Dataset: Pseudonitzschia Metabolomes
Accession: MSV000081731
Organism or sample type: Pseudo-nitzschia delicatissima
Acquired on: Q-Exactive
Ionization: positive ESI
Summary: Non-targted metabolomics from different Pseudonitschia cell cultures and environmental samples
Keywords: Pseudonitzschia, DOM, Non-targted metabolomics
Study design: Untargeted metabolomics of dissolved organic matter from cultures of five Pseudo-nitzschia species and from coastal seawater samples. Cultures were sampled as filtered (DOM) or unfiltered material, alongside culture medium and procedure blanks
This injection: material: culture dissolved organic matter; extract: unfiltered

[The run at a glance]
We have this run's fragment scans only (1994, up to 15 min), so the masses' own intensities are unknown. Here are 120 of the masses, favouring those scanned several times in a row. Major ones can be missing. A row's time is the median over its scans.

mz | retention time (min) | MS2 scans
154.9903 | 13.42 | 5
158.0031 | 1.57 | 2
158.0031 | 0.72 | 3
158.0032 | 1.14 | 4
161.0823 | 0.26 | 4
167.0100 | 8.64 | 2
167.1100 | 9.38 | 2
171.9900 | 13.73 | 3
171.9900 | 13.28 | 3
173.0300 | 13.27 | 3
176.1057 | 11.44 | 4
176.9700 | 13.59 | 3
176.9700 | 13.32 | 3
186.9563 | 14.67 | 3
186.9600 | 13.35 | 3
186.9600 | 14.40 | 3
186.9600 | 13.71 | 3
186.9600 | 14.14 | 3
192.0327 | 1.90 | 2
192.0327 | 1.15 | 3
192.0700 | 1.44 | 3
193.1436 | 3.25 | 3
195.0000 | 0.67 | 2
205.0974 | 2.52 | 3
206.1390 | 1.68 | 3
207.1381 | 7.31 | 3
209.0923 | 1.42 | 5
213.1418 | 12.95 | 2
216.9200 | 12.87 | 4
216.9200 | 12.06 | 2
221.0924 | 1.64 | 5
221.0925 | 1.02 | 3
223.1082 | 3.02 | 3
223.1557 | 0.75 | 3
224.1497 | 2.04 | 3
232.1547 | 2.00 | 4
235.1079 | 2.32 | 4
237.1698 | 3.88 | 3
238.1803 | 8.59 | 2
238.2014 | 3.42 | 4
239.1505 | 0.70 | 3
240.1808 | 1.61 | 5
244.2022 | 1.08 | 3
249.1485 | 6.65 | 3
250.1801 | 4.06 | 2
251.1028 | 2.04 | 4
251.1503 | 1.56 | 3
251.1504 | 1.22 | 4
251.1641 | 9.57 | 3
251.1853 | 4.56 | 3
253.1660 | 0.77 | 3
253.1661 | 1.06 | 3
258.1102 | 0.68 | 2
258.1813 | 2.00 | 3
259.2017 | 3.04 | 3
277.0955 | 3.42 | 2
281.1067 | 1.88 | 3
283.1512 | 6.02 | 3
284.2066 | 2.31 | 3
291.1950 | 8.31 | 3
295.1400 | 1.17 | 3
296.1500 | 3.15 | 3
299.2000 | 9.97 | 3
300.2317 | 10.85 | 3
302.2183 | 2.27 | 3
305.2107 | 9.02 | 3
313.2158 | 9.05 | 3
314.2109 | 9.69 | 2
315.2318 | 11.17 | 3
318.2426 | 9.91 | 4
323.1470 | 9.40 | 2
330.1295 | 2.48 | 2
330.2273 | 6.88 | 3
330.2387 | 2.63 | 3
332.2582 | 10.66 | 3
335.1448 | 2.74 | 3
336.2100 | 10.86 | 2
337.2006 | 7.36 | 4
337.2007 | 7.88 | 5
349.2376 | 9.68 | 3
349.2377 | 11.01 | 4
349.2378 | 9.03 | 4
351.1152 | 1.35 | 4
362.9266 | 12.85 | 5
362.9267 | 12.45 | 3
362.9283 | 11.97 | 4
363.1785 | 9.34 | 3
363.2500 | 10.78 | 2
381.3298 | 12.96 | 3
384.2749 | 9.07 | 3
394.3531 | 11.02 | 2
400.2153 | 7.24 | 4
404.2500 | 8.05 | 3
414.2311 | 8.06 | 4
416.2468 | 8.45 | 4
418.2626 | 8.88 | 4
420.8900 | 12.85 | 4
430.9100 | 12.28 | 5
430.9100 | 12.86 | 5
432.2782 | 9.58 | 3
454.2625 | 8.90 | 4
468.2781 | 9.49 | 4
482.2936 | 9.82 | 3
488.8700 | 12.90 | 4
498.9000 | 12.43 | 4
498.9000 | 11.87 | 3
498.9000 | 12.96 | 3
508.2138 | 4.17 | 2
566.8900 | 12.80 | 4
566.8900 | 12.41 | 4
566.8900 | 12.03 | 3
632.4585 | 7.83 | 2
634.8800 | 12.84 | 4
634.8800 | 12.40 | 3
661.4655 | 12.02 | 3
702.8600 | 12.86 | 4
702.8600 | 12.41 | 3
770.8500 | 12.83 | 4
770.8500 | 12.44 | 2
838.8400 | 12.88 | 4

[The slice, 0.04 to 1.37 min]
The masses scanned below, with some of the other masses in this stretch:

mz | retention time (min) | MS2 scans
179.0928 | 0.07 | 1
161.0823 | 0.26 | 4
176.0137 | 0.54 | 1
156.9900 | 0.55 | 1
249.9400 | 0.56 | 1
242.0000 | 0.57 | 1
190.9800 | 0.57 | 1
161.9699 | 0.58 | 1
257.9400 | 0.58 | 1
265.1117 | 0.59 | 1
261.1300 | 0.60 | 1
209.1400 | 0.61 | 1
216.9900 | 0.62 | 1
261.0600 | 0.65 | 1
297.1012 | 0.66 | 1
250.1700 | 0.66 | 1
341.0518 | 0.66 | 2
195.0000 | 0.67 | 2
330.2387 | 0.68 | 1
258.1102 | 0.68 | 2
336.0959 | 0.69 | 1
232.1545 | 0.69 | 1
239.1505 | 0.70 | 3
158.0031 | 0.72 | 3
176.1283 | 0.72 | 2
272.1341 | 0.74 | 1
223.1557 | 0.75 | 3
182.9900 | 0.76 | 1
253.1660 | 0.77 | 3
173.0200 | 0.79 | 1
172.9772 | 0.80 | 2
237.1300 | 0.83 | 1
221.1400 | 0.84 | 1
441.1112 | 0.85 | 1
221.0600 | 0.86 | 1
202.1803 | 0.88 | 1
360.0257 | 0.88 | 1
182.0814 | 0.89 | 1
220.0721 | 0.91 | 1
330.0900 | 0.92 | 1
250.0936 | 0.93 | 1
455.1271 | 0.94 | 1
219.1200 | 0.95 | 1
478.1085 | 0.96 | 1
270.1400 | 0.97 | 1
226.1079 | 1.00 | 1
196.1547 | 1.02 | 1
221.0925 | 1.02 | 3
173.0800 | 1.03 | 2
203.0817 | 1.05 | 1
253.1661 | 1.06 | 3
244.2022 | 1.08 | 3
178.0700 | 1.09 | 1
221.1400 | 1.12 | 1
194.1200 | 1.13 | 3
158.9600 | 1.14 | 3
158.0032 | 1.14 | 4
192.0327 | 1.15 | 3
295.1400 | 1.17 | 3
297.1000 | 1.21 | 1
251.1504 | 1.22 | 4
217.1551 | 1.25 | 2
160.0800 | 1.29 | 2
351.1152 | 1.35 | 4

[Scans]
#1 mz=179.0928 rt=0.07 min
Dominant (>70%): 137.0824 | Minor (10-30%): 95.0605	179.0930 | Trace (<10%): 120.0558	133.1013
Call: Composition C8H11N4O+; not identified further. Estimated probability 1.00.
Peak assignments: m/z 179.0930 C8H11N4O+ precursor; m/z 137.0824 C6H9N4+ (C2H2O lost); m/z 120.0558 C6H6N3+ (C2H5NO lost); m/z 95.0605 C5H7N2+ (C3H4N2O lost)

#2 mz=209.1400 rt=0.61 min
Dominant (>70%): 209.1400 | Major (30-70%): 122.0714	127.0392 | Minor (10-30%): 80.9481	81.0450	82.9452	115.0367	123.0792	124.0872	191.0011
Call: Composition C10H17N4O+; not identified further. May be an in-source fragment.

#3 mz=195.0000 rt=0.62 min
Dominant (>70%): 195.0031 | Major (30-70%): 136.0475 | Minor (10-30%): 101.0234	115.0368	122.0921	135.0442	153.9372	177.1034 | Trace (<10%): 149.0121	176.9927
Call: Not annotated.

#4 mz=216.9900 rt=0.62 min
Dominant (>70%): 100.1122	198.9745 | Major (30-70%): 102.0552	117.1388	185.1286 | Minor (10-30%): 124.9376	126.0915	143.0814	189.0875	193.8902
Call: Unassigned.

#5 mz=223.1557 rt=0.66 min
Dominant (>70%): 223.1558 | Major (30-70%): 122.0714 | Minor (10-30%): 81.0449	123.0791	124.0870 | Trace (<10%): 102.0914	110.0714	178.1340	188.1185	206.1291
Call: Ion formula probably C11H19N4O+. Estimated probability 0.71.
Peak assignments: m/z 223.1558 C11H19N4O+ precursor; m/z 206.1291 C11H16N3O+ (NH3 lost); m/z 188.1185 C11H14N3+ (H2O + NH3 lost); m/z 178.1340 C10H16N3+ (CH3NO lost); m/z 124.0870 C6H10N3+ (C5H9NO lost); m/z 123.0791 C6H9N3+•; m/z 122.0714 C6H8N3+ (C5H11NO lost); m/z 110.0714 C5H8N3+ (C6H11NO lost); m/z 102.0914 C5H12NO+ (C6H7N3 lost); m/z 81.0449 C4H5N2+ (C7H14N2O lost)

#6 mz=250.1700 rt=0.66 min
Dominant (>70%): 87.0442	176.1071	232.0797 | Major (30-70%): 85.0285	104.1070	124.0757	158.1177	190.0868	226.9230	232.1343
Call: Low-mass fragments fit 104.1070 C5H14NO+.

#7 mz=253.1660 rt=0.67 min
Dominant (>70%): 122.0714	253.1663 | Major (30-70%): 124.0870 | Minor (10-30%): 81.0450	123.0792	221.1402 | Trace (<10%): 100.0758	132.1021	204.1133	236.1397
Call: Composition C12H21N4O2+; not identified further. Estimated probability 0.99.
Peak assignments: m/z 253.1663 C12H21N4O2+ precursor; m/z 236.1397 C12H18N3O2+ (NH3 lost); m/z 204.1133 C11H14N3O+; m/z 132.1021 C6H14NO2+ (C6H7N3 lost); m/z 124.0870 C6H10N3+ (C6H11NO2 lost); m/z 123.0792 C6H9N3+•; m/z 122.0714 C6H8N3+ (C6H13NO2 lost); m/z 100.0758 C5H10NO+ (C7H11N3O lost); m/z 81.0450 C4H5N2+ (C8H16N2O2 lost)

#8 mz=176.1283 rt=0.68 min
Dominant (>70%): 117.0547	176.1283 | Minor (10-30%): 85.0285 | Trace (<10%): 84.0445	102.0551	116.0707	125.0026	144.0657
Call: Likely formula C8H18NO3 ([M]+, ion C8H18NO3+). Estimated probability 0.70.
Peak assignments: m/z 176.1283 C8H18NO3+ precursor; m/z 117.0547 C5H9O3+ (C3H9N lost); m/z 116.0707 C5H10NO2+ (C3H8O lost); m/z 102.0551 C4H8NO2+ (C4H10O lost); m/z 85.0285 C4H5O2+; m/z 84.0445 C4H6NO+
Candidates for C8H18NO3 [M]+, with the chance of each: [(2R)-2-hydroxy-4-methoxy-4-oxobutyl]-trimethylazanium, COC(=O)CC(O)C[N+](C)(C)C 0.47; not listed 0.53

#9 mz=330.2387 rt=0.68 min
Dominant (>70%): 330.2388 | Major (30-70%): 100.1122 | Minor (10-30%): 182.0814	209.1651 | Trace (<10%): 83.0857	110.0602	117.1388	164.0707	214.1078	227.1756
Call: Likely formula C16H31N3O4 ([M+H]+, ion C16H32N3O4+). Estimated probability 0.77. Class: Carboxylic acids and derivatives.
Peak assignments: m/z 330.2388 C16H32N3O4+ precursor; m/z 227.1756 C12H23N2O2+ (C4H9NO2 lost); m/z 214.1078 C10H16NO4+ (C6H16N2 lost); m/z 209.1651 C12H21N2O+ (C4H11NO3 lost); m/z 164.0707 C9H10NO2+; m/z 117.1388 C6H17N2+; m/z 110.0602 C6H8NO+; m/z 100.1122 C6H14N+; m/z 83.0857 C6H11+

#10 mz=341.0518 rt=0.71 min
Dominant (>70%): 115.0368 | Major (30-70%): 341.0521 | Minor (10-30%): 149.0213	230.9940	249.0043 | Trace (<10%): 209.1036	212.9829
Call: [M+Na]+ of C9H18O10S; probably O=S(=O)(O)CC1OC(OCC(O)CO)C(O)C(O)C1O or a near isomer. Estimated probability 0.71. Class: Glycerolipids.
Peak assignments: m/z 341.0521 C9H18NaO10S+ precursor; m/z 249.0043 C6H10NaO7S+ (C3H8O3 lost); m/z 115.0368 C3H8NaO3+

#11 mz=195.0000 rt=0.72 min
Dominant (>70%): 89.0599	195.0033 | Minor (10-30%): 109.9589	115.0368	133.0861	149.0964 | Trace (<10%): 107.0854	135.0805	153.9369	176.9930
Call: No annotation.

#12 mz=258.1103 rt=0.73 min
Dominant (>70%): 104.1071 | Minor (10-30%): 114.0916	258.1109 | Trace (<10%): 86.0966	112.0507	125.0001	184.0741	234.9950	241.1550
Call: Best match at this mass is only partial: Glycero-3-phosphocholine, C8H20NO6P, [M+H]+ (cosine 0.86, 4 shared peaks). Candidate ion formulas, none certain: C8H21NO6P+ 0.48; C10H21KNO4+ 0.14; C13H17NNaO3+ 0.08. Low-mass fragments fit 114.0916 C6H12NO+, 104.1071 C5H14NO+, 86.0966 C5H12N+.

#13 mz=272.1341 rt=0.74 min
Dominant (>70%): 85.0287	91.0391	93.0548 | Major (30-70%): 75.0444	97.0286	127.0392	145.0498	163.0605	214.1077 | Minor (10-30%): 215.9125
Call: [M+NH4]+ of C9H18O8; a weak lead is 2-(alpha-galactosyl)glycerol, OCC(CO)OC1OC(CO)C(O)C(O)C1O or something close to it. Estimated probability 0.59. Class: Glycerolipids.
Peak assignments: m/z 163.0605 C6H11O5+; m/z 145.0498 C6H9O4+; m/z 127.0392 C6H7O3+; m/z 97.0286 C5H5O2+; m/z 93.0548 C3H9O3+ (C6H13NO5 lost); m/z 91.0391 C3H7O3+ (C6H15NO5 lost); m/z 85.0287 C4H5O2+; m/z 75.0444 C3H7O2+ (C6H15NO6 lost)

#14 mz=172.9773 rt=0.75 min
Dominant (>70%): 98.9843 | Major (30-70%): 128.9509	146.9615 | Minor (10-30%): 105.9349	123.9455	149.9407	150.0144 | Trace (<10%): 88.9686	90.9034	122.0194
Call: Likely inorganic or metal-containing ion. Estimated probability 0.80.

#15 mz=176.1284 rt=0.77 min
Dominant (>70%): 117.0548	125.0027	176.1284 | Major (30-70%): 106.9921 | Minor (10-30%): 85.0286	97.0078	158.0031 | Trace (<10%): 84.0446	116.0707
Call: Composition C8H18NO3+; not identified further. A better scan would help confirm this.

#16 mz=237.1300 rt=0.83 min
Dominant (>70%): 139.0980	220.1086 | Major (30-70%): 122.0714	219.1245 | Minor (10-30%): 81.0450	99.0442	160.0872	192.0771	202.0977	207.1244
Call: No annotation.

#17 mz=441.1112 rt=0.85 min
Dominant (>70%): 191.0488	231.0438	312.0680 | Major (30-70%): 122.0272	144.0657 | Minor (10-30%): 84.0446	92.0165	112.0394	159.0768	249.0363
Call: Ion formula probably C14H25N4O8S2+. Estimated probability 0.58.
Peak assignments: m/z 312.0680 C9H18N3O5S2+ (C5H7NO3 lost); m/z 231.0438 C8H11N2O4S+; m/z 159.0768 C6H11N2O3+; m/z 144.0657 C6H10NO3+; m/z 122.0272 C3H8NO2S+; m/z 112.0394 C5H6NO2+; m/z 92.0165 C2H6NOS+; m/z 84.0446 C4H6NO+

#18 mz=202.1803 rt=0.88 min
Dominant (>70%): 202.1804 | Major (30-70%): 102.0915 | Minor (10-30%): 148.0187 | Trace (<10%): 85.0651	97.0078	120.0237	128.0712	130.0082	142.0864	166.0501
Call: Composition C11H24NO2+; not identified further. Estimated probability 1.00.
Peak assignments: m/z 202.1804 C11H24NO2+ precursor; m/z 102.0915 C5H12NO+ (C6H12O lost); m/z 85.0651 C5H9O+ (C6H15NO lost)
Candidates for C11H23NO2 [M+H]+, with the chance of each: 4-Hydroxy-1-(2-hydroxyethyl)-2,2,6,6-tetramethylpiperidine, CC1(C)CC(O)CC(C)(C)N1CCO 0.35; 1-(2-hydroxyethyl)-2,2,5,5-tetramethylpiperidin-4-ol, CC1(C)CN(CCO)C(C)(C)CC1O 0.04; not listed 0.61

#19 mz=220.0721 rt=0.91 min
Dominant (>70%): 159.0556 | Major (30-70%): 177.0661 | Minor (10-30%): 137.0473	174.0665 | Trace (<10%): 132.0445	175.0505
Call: Likely formula C10H9N3O3 ([M+H]+, ion C10H10N3O3+). Estimated probability 0.78.
Peak assignments: m/z 177.0661 C9H9N2O2+ (HNCO lost); m/z 175.0505 C9H7N2O2+ (CH3NO lost); m/z 174.0665 C9H8N3O+ (CH2O2 lost); m/z 159.0556 C9H7N2O+ (CH3NO2 lost); m/z 137.0473 C7H7NO2+•; m/z 132.0445 C8H6NO+ (C2H4N2O2 lost)

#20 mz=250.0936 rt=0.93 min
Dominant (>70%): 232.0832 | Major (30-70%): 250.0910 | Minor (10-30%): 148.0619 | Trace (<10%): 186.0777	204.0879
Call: Likely formula C10H11N5O3 ([M+H]+, ion C10H12N5O3+). Estimated probability 0.97.
Peak assignments: m/z 250.0910 C10H12N5O3+ precursor; m/z 232.0832 C10H10N5O2+ (H2O lost); m/z 204.0879 C9H10N5O+ (CH2O2 lost); m/z 186.0777 C9H8N5+ (CH2O2 + H2O lost); m/z 148.0619 C6H6N5+ (C4H6O3 lost)
Candidates for C10H11N5O3 [M+H]+, with the chance of each: O=C(O)C(=CCNc1ncnc2nc[nH]c12)CO (in silico) 0.08; 8,5'-Cyclo-2'-deoxyadenosine, Nc1ncnc2c1nc1n2C2CC(O)C(O2)C1O 0.06; not listed 0.86

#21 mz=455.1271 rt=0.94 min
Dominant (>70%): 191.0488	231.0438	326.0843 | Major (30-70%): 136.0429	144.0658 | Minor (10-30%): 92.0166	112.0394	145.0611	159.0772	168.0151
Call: Precursor loses C5H7NO3 to 326.0843. Low-mass fragments fit 145.0611 C5H9N2O3+, 144.0658 C6H10NO3+, 112.0394 C5H6NO2+.

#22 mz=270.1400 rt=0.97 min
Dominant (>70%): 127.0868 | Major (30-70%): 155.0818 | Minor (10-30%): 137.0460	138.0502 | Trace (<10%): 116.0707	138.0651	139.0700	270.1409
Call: Low-mass fragments fit 137.0460 C5H5N4O+, 127.0868 C6H11N2O+.

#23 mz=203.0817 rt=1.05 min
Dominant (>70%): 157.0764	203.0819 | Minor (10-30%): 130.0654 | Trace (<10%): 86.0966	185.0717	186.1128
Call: Composition C11H11N2O2+; not identified further. Estimated probability 1.00.
Peak assignments: m/z 203.0819 C11H11N2O2+ precursor; m/z 185.0717 C11H9N2O+ (H2O lost); m/z 157.0764 C10H9N2+ (CH2O2 lost); m/z 130.0654 C9H8N+ (C2H3NO2 lost)

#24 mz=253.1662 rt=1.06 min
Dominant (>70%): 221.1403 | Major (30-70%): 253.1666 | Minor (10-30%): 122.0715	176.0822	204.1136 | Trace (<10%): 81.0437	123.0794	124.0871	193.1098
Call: Composition C12H21N4O2+; not identified further. Estimated probability 0.99.
Peak assignments: m/z 253.1666 C12H21N4O2+ precursor; m/z 204.1136 C11H14N3O+; m/z 176.0822 C9H10N3O+; m/z 124.0871 C6H10N3+ (C6H11NO2 lost); m/z 122.0715 C6H8N3+ (C6H13NO2 lost)

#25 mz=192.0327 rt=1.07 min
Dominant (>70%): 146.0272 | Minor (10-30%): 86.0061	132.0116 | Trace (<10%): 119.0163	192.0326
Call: Likely formula C6H9NO4S ([M+H]+, ion C6H10NO4S+). Estimated probability 1.00. Class: Carboxylic acids and derivatives.
Peak assignments: m/z 192.0326 C6H10NO4S+ precursor; m/z 146.0272 C5H8NO2S+ (CH2O2 lost); m/z 132.0116 C4H6NO2S+ (C2H4O2 lost); m/z 119.0163 C4H7O2S+ (C2H3NO2 lost); m/z 86.0061 C3H4NS+ (C3H6O4 lost)
Candidates for C6H9NO4S [M+H]+, with the chance of each: 4-methoxycarbonyl-1,3-thiazolidine-2-carboxylic acid, COC(=O)C1CSC(C(=O)O)N1 0.32; 2-(carboxymethyl)-1,3-thiazolidine-4-carboxylic acid, O=C(O)CC1NC(C(=O)O)CS1 0.14; 2-methoxycarbonyl-1,3-thiazolidine-4-carboxylic acid, COC(=O)C1NC(C(=O)O)CS1 0.05; thiomorpholine-3,5-dicarboxylic acid, O=C(O)C1CSCC(C(=O)O)N1 0.03; not listed 0.46

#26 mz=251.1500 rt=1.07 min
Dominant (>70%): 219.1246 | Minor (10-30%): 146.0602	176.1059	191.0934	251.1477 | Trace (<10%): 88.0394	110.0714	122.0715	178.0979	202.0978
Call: Likely formula C12H18N4O2 ([M+H]+, ion C12H19N4O2+). A better scan would help confirm this. Estimated probability 0.79.
Peak assignments: m/z 251.1477 C12H19N4O2+ precursor; m/z 219.1246 C11H15N4O+ (CH4O lost); m/z 202.0978 C11H12N3O+; m/z 191.0934 C9H11N4O+ (C3H8O lost); m/z 178.0979 C9H12N3O+ (C3H7NO lost); m/z 176.1059 C9H12N4+•; m/z 146.0602 C9H8NO+ (C3H11N3O lost); m/z 122.0715 C6H8N3+ (C6H11NO2 lost); m/z 110.0714 C5H8N3+ (C7H11NO2 lost); m/z 88.0394 C3H6NO2+ (C9H13N3 lost)
Candidates for C12H18N4O2 [M+H]+, with the chance of each: CC(=CCCO)N(C=O)Cc1cnc(C)nc1N 0.15; not listed 0.85

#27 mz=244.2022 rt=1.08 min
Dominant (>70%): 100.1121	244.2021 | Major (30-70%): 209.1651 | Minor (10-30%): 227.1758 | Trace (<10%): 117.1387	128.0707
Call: [M+H]+ of C12H25N3O2; best candidate, uncertain: N'-(6-aminohexyl)hexanediamide, NCCCCCCNC(=O)CCCCC(N)=O. Estimated probability 0.52.
Peak assignments: m/z 244.2021 C12H26N3O2+ precursor; m/z 227.1758 C12H23N2O2+ (NH3 lost); m/z 209.1651 C12H21N2O+ (H2O + NH3 lost); m/z 128.0707 C6H10NO2+ (C6H16N2 lost); m/z 117.1387 C6H17N2+ (C6H9NO2 lost); m/z 100.1121 C6H14N+ (C6H12N2O2 lost)
Candidates for C12H25N3O2 [M+H]+, with the chance of each: N'-(6-aminohexyl)hexanediamide, NCCCCCCNC(=O)CCCCC(N)=O 0.52; not listed 0.48

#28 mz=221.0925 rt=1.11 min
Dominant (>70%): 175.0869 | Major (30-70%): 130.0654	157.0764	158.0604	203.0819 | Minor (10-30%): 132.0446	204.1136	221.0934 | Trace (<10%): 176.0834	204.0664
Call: [M+H]+ of C11H12N2O3; best candidate, uncertain: Oxindolylalanine, NC(CC1C(=O)Nc2ccccc21)C(=O)O. Estimated probability 0.62.
Peak assignments: m/z 221.0934 C11H13N2O3+ precursor; m/z 204.0664 C11H10NO3+ (NH3 lost); m/z 203.0819 C11H11N2O2+ (H2O lost); m/z 175.0869 C10H11N2O+ (CH2O2 lost); m/z 158.0604 C10H8NO+ (CH5NO2 lost); m/z 157.0764 C10H9N2+ (CH2O2 + H2O lost); m/z 132.0446 C8H6NO+ (C3H7NO2 lost); m/z 130.0654 C9H8N+ (C2H5NO3 lost)
Candidates for C11H12N2O3 [M+H]+, with the chance of each: Oxindolylalanine, NC(CC1C(=O)Nc2ccccc21)C(=O)O 0.62; O=C(O)C1CC2c3ccccc3NOC2N1 0.04; 2-(3-amino-2-oxo-3,4-dihydro-1H-quinolin-4-yl)acetic acid, NC1C(=O)Nc2ccccc2C1CC(=O)O 0.04; O=C(O)C1CC2(O)c3ccccc3NC2N1 0.03; not listed 0.27

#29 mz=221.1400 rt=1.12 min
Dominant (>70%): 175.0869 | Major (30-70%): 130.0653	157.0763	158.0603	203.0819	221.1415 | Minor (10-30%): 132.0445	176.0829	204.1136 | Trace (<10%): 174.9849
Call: Ion formula probably C11H17N4O+. This spectrum alone may not be enough to confirm it. Estimated probability 0.67.
Peak assignments: m/z 221.1415 C11H17N4O+ precursor; m/z 204.1136 C11H14N3O+ (NH3 lost); m/z 176.0829 C9H10N3O+ (C2H7N lost); m/z 175.0869 C10H11N2O+ (CH6N2 lost); m/z 157.0763 C10H9N2+; m/z 132.0445 C8H6NO+ (C3H11N3 lost); m/z 130.0653 C9H8N+ (C2H9N3O lost)

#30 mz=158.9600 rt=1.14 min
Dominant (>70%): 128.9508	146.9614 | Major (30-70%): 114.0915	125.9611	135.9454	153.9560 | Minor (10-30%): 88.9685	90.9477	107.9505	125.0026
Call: Likely inorganic or metal-containing ion. Estimated probability 0.80.

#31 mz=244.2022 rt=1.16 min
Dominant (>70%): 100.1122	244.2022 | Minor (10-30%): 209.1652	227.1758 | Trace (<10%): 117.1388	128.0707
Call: [M+H]+ of C12H25N3O2; best candidate, uncertain: N'-(6-aminohexyl)hexanediamide, NCCCCCCNC(=O)CCCCC(N)=O. Estimated probability 0.52.
Peak assignments: m/z 244.2022 C12H26N3O2+ precursor; m/z 227.1758 C12H23N2O2+ (NH3 lost); m/z 209.1652 C12H21N2O+ (H2O + NH3 lost); m/z 128.0707 C6H10NO2+ (C6H16N2 lost); m/z 117.1388 C6H17N2+ (C6H9NO2 lost); m/z 100.1122 C6H14N+ (C6H12N2O2 lost)
Candidates for C12H25N3O2 [M+H]+, with the chance of each: N'-(6-aminohexyl)hexanediamide, NCCCCCCNC(=O)CCCCC(N)=O 0.52; not listed 0.48

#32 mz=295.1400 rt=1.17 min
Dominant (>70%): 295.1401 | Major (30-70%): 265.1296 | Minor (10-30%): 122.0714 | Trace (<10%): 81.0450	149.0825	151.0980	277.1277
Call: Ion formula probably C13H19N4O4+. Estimated probability 0.53.
Peak assignments: m/z 295.1401 C13H19N4O4+ precursor; m/z 265.1296 C12H17N4O3+ (CH2O lost); m/z 151.0980 C7H11N4+ (C6H8O4 lost); m/z 149.0825 C7H9N4+ (C6H10O4 lost); m/z 122.0714 C6H8N3+ (C7H11NO4 lost); m/z 81.0450 C4H5N2+

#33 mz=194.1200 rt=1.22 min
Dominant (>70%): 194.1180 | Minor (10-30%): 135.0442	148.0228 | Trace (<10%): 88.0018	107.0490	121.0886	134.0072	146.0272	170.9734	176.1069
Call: Likely formula C11H15NO2 ([M+H]+, ion C11H16NO2+). Estimated probability 0.87.
Peak assignments: m/z 194.1180 C11H16NO2+ precursor; m/z 176.1069 C11H14NO+ (H2O lost); m/z 135.0442 C8H7O2+ (C3H9N lost); m/z 121.0886 C8H11N+•; m/z 107.0490 C7H7O+ (C4H9NO lost)

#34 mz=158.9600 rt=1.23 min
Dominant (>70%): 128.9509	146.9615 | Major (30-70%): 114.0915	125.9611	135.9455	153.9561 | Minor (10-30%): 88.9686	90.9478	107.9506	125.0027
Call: Likely inorganic or metal-containing ion. Estimated probability 0.80.

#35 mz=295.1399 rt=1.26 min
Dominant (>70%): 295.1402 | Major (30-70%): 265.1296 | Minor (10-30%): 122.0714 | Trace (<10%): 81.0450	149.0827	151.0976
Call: Ion formula probably C13H19N4O4+. Estimated probability 0.53.
Peak assignments: m/z 295.1402 C13H19N4O4+ precursor; m/z 265.1296 C12H17N4O3+ (CH2O lost); m/z 149.0827 C7H9N4+ (C6H10O4 lost); m/z 122.0714 C6H8N3+ (C7H11NO4 lost); m/z 81.0450 C4H5N2+

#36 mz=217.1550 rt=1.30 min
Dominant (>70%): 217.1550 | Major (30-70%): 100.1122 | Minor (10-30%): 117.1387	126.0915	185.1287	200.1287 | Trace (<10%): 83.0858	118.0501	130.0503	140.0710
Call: Likely formula C10H20N2O3 ([M+H]+, ion C10H21N2O3+). Estimated probability 0.96. Class: Carboxylic acids and derivatives.
Peak assignments: m/z 217.1550 C10H21N2O3+ precursor; m/z 200.1287 C10H18NO3+ (NH3 lost); m/z 185.1287 C9H17N2O2+ (CH4O lost); m/z 140.0710 C7H10NO2+; m/z 130.0503 C5H8NO3+ (C5H13N lost); m/z 126.0915 C7H12NO+ (C3H9NO2 lost); m/z 118.0501 C4H8NO3+ (C6H13N lost); m/z 117.1387 C6H17N2+ (C4H4O3 lost); m/z 100.1122 C6H14N+ (C4H7NO3 lost); m/z 83.0858 C6H11+ (C4H10N2O3 lost)

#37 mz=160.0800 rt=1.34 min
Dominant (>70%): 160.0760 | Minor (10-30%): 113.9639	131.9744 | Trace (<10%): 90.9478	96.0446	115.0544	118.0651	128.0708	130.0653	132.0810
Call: No annotation.

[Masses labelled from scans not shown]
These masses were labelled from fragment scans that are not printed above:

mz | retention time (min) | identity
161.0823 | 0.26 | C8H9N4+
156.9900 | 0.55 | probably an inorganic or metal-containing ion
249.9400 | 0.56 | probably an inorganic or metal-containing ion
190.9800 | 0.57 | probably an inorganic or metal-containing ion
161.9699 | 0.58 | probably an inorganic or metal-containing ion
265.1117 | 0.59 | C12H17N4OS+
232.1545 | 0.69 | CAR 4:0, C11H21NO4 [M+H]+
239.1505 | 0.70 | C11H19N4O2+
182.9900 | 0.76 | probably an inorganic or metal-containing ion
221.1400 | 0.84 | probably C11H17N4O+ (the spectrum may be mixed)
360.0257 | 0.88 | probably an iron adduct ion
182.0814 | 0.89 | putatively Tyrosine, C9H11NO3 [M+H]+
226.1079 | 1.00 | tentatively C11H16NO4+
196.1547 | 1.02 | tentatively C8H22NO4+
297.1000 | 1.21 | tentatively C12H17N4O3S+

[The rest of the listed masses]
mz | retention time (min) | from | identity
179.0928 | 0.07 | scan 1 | C8H11N4O+
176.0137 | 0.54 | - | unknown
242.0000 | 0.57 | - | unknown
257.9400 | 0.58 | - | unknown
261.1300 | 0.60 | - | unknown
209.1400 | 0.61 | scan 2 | probably C10H17N4O+
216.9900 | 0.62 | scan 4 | unknown
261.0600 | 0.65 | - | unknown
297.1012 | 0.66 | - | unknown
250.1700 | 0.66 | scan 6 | unknown
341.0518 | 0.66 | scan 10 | likely O=S(=O)(O)CC1OC(OCC(O)CO)C(O)C(O)C1O or an isomer, C9H18O10S [M+Na]+
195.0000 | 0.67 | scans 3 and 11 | unknown
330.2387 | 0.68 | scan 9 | probably C16H31N3O4 [M+H]+
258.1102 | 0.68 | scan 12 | unknown
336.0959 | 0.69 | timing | probably [M+NH4]+ of the molecule that gives 341.0518 (likely O=S(=O)(O)CC1OC(OCC(O)CO)C(O)C(O)C1O or an isomer)
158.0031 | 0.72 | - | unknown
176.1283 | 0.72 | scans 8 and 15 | probably C8H18NO3 [M]+
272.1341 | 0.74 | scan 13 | tentatively 2-(alpha-galactosyl)glycerol or an isomer, C9H18O8 [M+NH4]+
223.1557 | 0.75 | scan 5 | tentatively C11H19N4O+
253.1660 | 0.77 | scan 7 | C12H21N4O2+
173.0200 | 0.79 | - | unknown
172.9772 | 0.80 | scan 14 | probably an inorganic or metal-containing ion
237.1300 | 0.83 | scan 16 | unknown
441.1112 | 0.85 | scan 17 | tentatively C14H25N4O8S2+
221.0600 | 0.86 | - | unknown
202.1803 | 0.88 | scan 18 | C11H24NO2+
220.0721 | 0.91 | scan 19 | probably C10H9N3O3 [M+H]+
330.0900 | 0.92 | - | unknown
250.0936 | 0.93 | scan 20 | probably C10H11N5O3 [M+H]+
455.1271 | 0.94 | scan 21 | unknown
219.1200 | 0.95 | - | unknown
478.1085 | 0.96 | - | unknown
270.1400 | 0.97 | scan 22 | unknown
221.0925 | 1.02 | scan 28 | tentatively Oxindolylalanine, C11H12N2O3 [M+H]+
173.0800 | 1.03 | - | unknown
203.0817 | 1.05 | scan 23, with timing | probably [M+H-H2O]+ of the molecule that gives 221.0925 (tentatively Oxindolylalanine)
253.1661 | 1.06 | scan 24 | C12H21N4O2+
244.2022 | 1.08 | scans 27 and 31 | tentatively N'-(6-aminohexyl)hexanediamide, C12H25N3O2 [M+H]+, usually a lab contaminant
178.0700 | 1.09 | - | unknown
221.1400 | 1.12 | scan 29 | tentatively C11H17N4O+
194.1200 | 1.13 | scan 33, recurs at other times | probably C11H15NO2 [M+H]+ (perhaps background, or a peak's tail)
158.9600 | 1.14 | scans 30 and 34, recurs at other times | probably an inorganic or metal-containing ion (perhaps background, or a peak's tail)
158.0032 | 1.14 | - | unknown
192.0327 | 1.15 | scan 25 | probably C6H9NO4S [M+H]+
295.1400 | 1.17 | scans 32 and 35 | tentatively C13H19N4O4+
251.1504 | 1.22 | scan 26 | probably C12H18N4O2 [M+H]+
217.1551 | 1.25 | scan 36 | probably C10H20N2O3 [M+H]+
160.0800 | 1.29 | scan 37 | unknown
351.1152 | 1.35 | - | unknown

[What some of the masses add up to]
- At 0.66 min, 2 masses probably come from one molecule, likely O=S(=O)(O)CC1OC(OCC(O)CO)C(O)C(O)C1O or an isomer (C9H18O10S): 341.0518 [M+Na]+ and 336.0959 [M+NH4]+.
- At 1.02 min, 2 masses probably come from one molecule, tentatively Oxindolylalanine (C11H12N2O3): 221.0925 [M+H]+ and 203.0817 [M+H-H2O]+.